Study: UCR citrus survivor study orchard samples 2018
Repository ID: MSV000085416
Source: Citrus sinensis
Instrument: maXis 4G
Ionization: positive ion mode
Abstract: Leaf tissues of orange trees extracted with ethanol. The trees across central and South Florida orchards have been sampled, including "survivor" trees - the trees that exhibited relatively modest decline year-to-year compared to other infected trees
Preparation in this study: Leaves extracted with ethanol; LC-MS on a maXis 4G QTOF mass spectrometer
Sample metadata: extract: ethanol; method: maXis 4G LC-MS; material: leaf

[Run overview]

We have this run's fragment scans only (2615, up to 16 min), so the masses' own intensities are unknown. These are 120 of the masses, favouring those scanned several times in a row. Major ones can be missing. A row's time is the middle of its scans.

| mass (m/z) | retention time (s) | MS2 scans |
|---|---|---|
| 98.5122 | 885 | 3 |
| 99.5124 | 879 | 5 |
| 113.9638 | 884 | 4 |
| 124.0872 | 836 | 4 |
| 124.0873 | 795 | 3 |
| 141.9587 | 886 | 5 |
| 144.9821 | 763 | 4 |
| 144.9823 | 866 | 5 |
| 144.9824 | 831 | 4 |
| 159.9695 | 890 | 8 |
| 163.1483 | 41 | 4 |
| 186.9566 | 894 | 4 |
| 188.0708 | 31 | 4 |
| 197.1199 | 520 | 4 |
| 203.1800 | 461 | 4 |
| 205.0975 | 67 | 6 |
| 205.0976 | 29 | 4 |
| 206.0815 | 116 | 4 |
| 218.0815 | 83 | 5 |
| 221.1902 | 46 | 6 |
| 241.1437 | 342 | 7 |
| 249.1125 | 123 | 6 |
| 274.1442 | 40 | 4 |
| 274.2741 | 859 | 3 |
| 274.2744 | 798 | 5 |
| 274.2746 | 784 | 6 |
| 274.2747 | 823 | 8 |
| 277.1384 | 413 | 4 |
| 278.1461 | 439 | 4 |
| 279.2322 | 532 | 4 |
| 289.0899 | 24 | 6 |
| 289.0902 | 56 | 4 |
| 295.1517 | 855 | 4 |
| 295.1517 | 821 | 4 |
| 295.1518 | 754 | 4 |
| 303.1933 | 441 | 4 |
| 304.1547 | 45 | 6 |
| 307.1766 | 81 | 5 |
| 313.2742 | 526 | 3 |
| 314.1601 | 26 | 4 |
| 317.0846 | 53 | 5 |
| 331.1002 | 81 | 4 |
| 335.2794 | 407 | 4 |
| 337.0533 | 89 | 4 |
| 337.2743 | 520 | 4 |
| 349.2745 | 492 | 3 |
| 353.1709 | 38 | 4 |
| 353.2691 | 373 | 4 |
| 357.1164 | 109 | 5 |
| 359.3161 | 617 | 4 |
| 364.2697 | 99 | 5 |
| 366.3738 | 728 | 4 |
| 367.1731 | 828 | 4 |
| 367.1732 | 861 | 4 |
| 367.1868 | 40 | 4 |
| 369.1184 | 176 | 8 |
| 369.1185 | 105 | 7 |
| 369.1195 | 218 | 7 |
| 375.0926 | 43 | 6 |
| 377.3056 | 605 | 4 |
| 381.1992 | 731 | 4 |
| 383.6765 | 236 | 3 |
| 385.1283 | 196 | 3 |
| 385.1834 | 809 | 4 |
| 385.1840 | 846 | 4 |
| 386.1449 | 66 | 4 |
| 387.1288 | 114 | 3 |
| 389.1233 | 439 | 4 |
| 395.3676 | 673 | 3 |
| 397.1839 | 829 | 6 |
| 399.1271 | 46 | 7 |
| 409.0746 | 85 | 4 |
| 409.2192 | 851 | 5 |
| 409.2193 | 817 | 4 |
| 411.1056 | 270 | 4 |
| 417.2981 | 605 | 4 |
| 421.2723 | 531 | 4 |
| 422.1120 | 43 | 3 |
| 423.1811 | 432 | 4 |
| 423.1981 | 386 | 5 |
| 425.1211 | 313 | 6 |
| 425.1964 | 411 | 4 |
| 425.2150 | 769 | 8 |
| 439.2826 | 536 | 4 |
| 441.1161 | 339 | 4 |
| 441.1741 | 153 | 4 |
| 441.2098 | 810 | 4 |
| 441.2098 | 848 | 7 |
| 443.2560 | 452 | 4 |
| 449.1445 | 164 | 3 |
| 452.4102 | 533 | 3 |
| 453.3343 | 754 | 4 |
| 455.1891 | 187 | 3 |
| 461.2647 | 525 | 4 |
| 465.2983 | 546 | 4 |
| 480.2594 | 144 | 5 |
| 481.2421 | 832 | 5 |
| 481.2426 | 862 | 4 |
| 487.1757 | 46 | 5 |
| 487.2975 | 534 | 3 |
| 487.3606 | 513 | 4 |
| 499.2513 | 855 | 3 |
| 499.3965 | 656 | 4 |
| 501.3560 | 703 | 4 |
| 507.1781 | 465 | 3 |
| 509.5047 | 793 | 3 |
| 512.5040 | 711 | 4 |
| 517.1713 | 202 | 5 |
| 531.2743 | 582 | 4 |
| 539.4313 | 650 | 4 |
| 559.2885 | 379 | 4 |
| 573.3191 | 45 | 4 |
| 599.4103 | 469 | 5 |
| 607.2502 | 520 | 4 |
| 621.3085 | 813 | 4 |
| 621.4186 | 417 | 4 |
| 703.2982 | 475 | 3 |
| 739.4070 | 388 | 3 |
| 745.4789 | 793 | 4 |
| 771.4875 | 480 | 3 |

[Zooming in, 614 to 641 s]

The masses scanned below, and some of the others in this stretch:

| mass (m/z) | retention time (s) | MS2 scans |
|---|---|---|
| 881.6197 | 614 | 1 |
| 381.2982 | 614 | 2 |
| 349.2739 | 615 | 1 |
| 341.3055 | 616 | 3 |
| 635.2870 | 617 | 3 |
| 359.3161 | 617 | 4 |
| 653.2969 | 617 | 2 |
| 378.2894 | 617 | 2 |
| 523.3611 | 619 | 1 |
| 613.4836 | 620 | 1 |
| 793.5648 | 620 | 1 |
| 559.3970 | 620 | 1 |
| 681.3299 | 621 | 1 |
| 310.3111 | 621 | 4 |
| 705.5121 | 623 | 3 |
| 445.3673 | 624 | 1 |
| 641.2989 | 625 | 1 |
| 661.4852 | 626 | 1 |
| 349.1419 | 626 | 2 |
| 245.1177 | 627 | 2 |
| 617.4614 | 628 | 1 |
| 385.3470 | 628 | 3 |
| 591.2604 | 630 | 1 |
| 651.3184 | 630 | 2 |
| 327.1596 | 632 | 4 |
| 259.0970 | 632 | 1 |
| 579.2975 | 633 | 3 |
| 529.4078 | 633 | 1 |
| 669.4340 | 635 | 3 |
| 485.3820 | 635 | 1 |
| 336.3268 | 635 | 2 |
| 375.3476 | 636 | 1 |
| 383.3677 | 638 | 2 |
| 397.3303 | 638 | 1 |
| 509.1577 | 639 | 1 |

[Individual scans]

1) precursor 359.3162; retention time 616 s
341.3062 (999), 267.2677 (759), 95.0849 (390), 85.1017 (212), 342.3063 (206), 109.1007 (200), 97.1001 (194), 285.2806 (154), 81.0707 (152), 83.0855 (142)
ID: Level 3: C21H42O4 | [M+H]+ | MG 18:0 or isomer. Class: monoacylglycerol.
Peaks:
81.0707 C6H9+
83.0855 C6H11+
85.1017 C6H13+
95.0849 C7H11+
109.1007 C8H13+
267.2677 C18H35O+ loss of C3H8O3
341.3062 C21H41O3+ loss of H2O

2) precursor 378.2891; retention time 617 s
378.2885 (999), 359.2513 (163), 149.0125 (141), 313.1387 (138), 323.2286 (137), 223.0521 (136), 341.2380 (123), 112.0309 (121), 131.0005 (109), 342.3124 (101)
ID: Neutral losses: HCl to 342.3124.

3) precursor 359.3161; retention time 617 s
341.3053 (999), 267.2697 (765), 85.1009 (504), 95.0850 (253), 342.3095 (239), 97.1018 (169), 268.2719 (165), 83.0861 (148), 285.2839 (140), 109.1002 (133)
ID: Composition C21H43O4+; not identified further. This scan alone may not settle the call.
Peaks:
83.0861 C6H11+
85.1009 C6H13+
95.0850 C7H11+
97.1018 C7H13+
109.1002 C8H13+
341.3053 C21H41O3+ loss of H2O

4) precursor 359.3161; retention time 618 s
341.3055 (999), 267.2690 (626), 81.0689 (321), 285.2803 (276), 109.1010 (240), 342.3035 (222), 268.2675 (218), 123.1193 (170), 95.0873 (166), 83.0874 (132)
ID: A weak lead: MG 18:0, C21H42O4, [M+H]+.
Peaks:
81.0689 C6H9+
109.1010 C8H13+
267.2690 C18H35O+ loss of C3H8O3
341.3055 C21H41O3+ loss of H2O

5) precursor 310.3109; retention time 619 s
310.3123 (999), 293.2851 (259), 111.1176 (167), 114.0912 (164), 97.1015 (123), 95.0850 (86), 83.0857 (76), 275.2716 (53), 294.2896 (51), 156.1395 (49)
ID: Composition C20H40NO+; not identified further.

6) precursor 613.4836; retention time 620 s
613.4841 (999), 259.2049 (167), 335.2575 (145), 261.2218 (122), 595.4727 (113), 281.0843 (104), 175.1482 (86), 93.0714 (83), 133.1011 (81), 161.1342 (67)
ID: Ion formula probably C39H65O5+.

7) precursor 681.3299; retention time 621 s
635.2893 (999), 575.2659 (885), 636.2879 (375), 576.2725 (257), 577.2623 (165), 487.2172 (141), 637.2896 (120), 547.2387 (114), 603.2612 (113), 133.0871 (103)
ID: Ion formula probably C39H45N4O7+.

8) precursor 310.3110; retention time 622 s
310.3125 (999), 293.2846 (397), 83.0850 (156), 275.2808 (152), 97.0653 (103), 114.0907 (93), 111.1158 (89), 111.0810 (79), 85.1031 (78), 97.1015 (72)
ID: Neutral losses: NH3 to 293.2846. Small ions: 111.0810 C7H11O+, 97.1015 C7H13+, 97.0653 C6H9O+, 83.0850 C6H11+.

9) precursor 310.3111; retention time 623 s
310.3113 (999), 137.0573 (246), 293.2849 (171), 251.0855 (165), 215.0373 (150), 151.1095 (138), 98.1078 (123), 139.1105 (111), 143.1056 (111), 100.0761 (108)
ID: Composition C20H40NO+; not identified further. This scan alone may not settle the call.

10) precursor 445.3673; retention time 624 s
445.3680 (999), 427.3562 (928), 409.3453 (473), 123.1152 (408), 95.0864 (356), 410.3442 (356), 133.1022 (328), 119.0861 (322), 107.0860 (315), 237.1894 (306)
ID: Ion formula probably C29H49O3+.

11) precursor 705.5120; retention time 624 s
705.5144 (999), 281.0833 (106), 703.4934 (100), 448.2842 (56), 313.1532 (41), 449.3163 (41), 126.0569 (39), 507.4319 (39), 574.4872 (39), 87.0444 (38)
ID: Small ions: 87.0444 C4H7O2+.

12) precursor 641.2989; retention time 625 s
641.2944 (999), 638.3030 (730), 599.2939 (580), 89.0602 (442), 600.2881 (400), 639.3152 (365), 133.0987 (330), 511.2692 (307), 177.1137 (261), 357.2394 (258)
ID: Small ions: 89.0602 C4H9O2+. Often a marker: 89.0602 (polyethylene glycol unit); isomers are possible.

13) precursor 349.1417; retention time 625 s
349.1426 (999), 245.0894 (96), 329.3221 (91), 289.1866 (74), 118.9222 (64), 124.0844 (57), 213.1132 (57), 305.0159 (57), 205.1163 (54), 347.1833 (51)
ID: Ion formula probably C20H22NaO4+. This scan alone may not settle the call.

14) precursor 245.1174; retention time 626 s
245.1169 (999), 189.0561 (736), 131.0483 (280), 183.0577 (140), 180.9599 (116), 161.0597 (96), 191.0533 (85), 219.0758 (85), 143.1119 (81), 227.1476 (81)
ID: Composition C15H17O3+; not identified further.

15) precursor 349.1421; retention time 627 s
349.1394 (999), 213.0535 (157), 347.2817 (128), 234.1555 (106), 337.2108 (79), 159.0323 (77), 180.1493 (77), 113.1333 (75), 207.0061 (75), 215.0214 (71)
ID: Ion formula probably C20H22NaO4+. This scan alone may not settle the call.

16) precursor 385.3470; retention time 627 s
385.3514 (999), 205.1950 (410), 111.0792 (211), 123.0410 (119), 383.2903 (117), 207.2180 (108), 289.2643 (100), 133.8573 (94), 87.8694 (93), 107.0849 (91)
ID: No confident match or formula.

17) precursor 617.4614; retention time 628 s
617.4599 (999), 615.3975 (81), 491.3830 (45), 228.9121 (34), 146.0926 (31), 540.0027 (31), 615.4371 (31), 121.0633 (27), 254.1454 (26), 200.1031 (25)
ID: Small ions: 146.0926 C5H12N3O2+.

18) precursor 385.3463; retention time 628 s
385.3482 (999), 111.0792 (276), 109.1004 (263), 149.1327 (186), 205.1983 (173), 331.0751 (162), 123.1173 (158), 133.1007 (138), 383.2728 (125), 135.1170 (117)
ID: Ion formula probably C27H45O+.

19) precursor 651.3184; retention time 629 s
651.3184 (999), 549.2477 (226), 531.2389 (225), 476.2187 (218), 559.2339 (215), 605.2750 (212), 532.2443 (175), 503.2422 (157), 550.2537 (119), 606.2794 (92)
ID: C38H43N4O6+; most likely C38H42N4O6 as [M+H]+. No structure assigned. Likely class: Tetrapyrroles and derivatives.
Peaks:
476.2187 C27H30N3O5+
531.2389 C33H31N4O3+
532.2443 C30H34N3O6+
549.2477 C33H33N4O4+
559.2339 C36H33NO5+•
605.2750 C36H37N4O5+ loss of C2H6O
651.3184 C38H43N4O6+ (precursor)

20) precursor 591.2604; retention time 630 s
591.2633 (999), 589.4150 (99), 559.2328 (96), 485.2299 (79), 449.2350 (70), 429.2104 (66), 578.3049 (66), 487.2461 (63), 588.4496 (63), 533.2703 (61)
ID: Ion formula probably C35H35N4O5+. This scan alone may not settle the call.

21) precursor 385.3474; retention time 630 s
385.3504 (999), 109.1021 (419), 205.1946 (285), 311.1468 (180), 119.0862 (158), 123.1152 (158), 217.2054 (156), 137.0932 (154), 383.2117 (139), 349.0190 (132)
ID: No annotation.

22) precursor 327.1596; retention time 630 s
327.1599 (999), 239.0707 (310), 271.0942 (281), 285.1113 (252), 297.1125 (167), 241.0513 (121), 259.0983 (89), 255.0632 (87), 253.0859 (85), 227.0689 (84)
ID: Composition C20H23O4+; not identified further. This scan alone may not settle the call.

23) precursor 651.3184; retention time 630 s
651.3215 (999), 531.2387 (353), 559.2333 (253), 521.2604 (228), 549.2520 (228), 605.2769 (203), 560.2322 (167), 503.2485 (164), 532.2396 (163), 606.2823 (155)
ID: Ion formula probably C38H43N4O6+.
Peaks:
503.2485 C37H31N2+
521.2604 C37H33N2O+
531.2387 C33H31N4O3+
549.2520 C35H35NO5+•
559.2333 C36H33NO5+•
560.2322 C35H32N2O5+•
605.2769 C36H37N4O5+ loss of C2H6O
606.2823 C36H38N4O5+•
651.3215 C38H43N4O6+ (precursor)

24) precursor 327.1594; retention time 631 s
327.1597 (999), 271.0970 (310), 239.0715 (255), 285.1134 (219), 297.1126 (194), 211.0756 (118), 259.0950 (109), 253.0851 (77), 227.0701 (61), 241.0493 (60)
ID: C20H23O4+; most likely C20H22O4 as [M+H]+. No structure assigned.

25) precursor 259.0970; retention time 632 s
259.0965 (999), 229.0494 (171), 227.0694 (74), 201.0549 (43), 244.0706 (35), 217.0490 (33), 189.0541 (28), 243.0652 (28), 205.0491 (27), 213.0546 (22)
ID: Composition C15H15O4+; not identified further. Likely class: Coumarins and derivatives.
Peaks:
189.0541 C11H9O3+ loss of C4H6O
201.0549 C12H9O3+ loss of C3H6O
205.0491 C11H9O4+ loss of C4H6
213.0546 C13H9O3+ loss of C2H6O
217.0490 C12H9O4+ loss of C3H6
227.0694 C14H11O3+ loss of CH4O
229.0494 C13H9O4+ loss of C2H6
243.0652 C14H11O4+ loss of CH4
259.0965 C15H15O4+ (precursor)

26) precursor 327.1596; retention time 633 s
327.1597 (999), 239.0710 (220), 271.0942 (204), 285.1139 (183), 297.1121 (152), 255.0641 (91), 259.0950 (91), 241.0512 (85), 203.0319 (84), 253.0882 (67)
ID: Composition C20H23O4+; not identified further. This scan alone may not settle the call.

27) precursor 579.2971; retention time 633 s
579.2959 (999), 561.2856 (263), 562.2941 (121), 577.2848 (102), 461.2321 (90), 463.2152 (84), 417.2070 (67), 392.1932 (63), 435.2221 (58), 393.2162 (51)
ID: Ion formula probably C35H39N4O4+. Likely class: Tetrapyrroles and derivatives.
Peaks:
393.2162 C24H29N2O3+
461.2321 C30H29N4O+
463.2152 C34H27N2+
561.2856 C35H37N4O3+ loss of H2O
562.2941 C35H38N4O3+•
579.2959 C35H39N4O4+ (precursor)

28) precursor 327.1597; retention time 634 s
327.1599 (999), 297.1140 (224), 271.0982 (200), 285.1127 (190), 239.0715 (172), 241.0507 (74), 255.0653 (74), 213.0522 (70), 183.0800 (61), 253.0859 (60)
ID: Composition C20H23O4+; not identified further. This scan alone may not settle the call.

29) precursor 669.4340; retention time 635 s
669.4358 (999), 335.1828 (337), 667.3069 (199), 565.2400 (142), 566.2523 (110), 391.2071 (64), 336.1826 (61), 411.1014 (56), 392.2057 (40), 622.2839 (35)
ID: Ion formula probably C40H61O8+. This scan alone may not settle the call.

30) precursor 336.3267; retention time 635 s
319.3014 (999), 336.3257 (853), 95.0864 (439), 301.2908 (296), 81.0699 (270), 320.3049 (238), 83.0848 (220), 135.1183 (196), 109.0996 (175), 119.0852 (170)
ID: Composition C22H42NO+; not identified further.

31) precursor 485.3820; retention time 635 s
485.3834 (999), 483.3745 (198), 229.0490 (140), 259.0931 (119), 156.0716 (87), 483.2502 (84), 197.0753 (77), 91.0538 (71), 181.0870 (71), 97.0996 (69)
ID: Ion formula probably C26H54NaO6+. This ion alone may not settle the call.

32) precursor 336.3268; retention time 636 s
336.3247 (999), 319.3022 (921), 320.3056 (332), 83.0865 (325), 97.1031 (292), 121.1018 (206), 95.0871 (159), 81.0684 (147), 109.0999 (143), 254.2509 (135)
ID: Composition C22H42NO+; not identified further. This scan alone may not settle the call.

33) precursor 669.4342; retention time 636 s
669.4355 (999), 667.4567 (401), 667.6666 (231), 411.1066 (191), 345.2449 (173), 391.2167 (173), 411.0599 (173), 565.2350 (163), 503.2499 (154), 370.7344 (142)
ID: Ion formula probably C40H61O8+. This scan alone may not settle the call. Much of the strong signal is not assigned to this ion.

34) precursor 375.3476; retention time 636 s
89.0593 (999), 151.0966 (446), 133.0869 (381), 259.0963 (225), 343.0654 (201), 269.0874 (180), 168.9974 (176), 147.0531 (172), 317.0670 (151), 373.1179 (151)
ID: C22H47O4+; most likely C22H46O4 as [M+H]+. No structure assigned. Much of the strong signal is not assigned to this ion.

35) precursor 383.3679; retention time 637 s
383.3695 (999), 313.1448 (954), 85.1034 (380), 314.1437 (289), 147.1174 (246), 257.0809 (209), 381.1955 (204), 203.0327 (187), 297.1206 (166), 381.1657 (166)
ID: Small ions: 147.1174 C11H15+.

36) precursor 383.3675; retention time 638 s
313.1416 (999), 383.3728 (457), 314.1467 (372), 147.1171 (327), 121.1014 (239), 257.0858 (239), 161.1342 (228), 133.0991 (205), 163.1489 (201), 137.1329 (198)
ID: Small ions: 147.1171 C11H15+, 137.1329 C10H17+, 121.1014 C9H13+.

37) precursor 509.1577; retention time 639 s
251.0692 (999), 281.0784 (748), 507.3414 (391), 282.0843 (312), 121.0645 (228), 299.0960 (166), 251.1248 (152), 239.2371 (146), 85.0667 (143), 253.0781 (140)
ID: Small ions: 121.0645 C8H9O+.

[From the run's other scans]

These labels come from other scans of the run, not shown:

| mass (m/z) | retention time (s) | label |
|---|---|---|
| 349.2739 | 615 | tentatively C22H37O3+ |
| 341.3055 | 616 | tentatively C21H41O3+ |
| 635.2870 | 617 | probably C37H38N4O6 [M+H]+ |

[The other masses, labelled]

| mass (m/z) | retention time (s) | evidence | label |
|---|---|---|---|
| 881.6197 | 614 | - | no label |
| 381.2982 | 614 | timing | probably [M+Na]+ of the molecule that gives 359.3161 (tentatively MG 18:0 or an isomer) |
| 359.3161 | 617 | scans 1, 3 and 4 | tentatively MG 18:0 or an isomer, C21H42O4 [M+H]+ |
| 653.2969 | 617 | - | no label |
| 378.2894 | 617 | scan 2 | no label |
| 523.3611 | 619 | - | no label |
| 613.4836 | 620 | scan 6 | tentatively C39H65O5+ |
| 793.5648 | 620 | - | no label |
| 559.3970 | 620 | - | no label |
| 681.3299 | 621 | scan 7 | tentatively C39H45N4O7+ |
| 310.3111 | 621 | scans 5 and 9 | probably C20H40NO+ |
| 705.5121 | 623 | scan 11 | no label |
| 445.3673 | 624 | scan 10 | tentatively C29H49O3+ |
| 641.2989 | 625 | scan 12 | no label |
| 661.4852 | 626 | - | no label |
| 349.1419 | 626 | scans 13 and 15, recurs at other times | tentatively C20H22NaO4+ (perhaps background, or a peak's tail) |
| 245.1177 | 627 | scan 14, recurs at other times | probably C15H17O3+ (perhaps background, or a peak's tail) |
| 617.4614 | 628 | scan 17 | no label |
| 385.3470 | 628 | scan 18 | tentatively C27H45O+ |
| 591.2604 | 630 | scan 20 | tentatively C35H35N4O5+ |
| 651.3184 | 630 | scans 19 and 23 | probably C38H42N4O6 [M+H]+ |
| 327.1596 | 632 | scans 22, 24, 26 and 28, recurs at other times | probably C20H22O4 [M+H]+ (perhaps background, or a peak's tail) |
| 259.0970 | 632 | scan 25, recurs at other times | C15H15O4+ (perhaps background, or a peak's tail) |
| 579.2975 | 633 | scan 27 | tentatively C35H39N4O4+ |
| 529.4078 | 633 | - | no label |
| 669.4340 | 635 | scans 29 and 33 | tentatively C40H61O8+ |
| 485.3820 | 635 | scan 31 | tentatively C26H54NaO6+ |
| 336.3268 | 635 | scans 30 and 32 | probably C22H42NO+ |
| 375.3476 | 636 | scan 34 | probably C22H46O4 [M+H]+ (the spectrum may be mixed) |
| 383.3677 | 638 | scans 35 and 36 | no label |
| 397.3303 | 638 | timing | probably [M+Na]+ of the molecule that gives 375.3476 (C22H46O4) |
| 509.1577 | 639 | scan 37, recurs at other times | no label (perhaps background, or a peak's tail) |

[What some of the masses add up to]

- At 617 s, 2 masses probably come from one molecule, tentatively MG 18:0 or an isomer (C21H42O4): 359.3161 [M+H]+ and 381.2982 [M+Na]+.
- At 636 s, 2 masses probably come from one molecule, C22H46O4: 375.3476 [M+H]+ and 397.3303 [M+Na]+.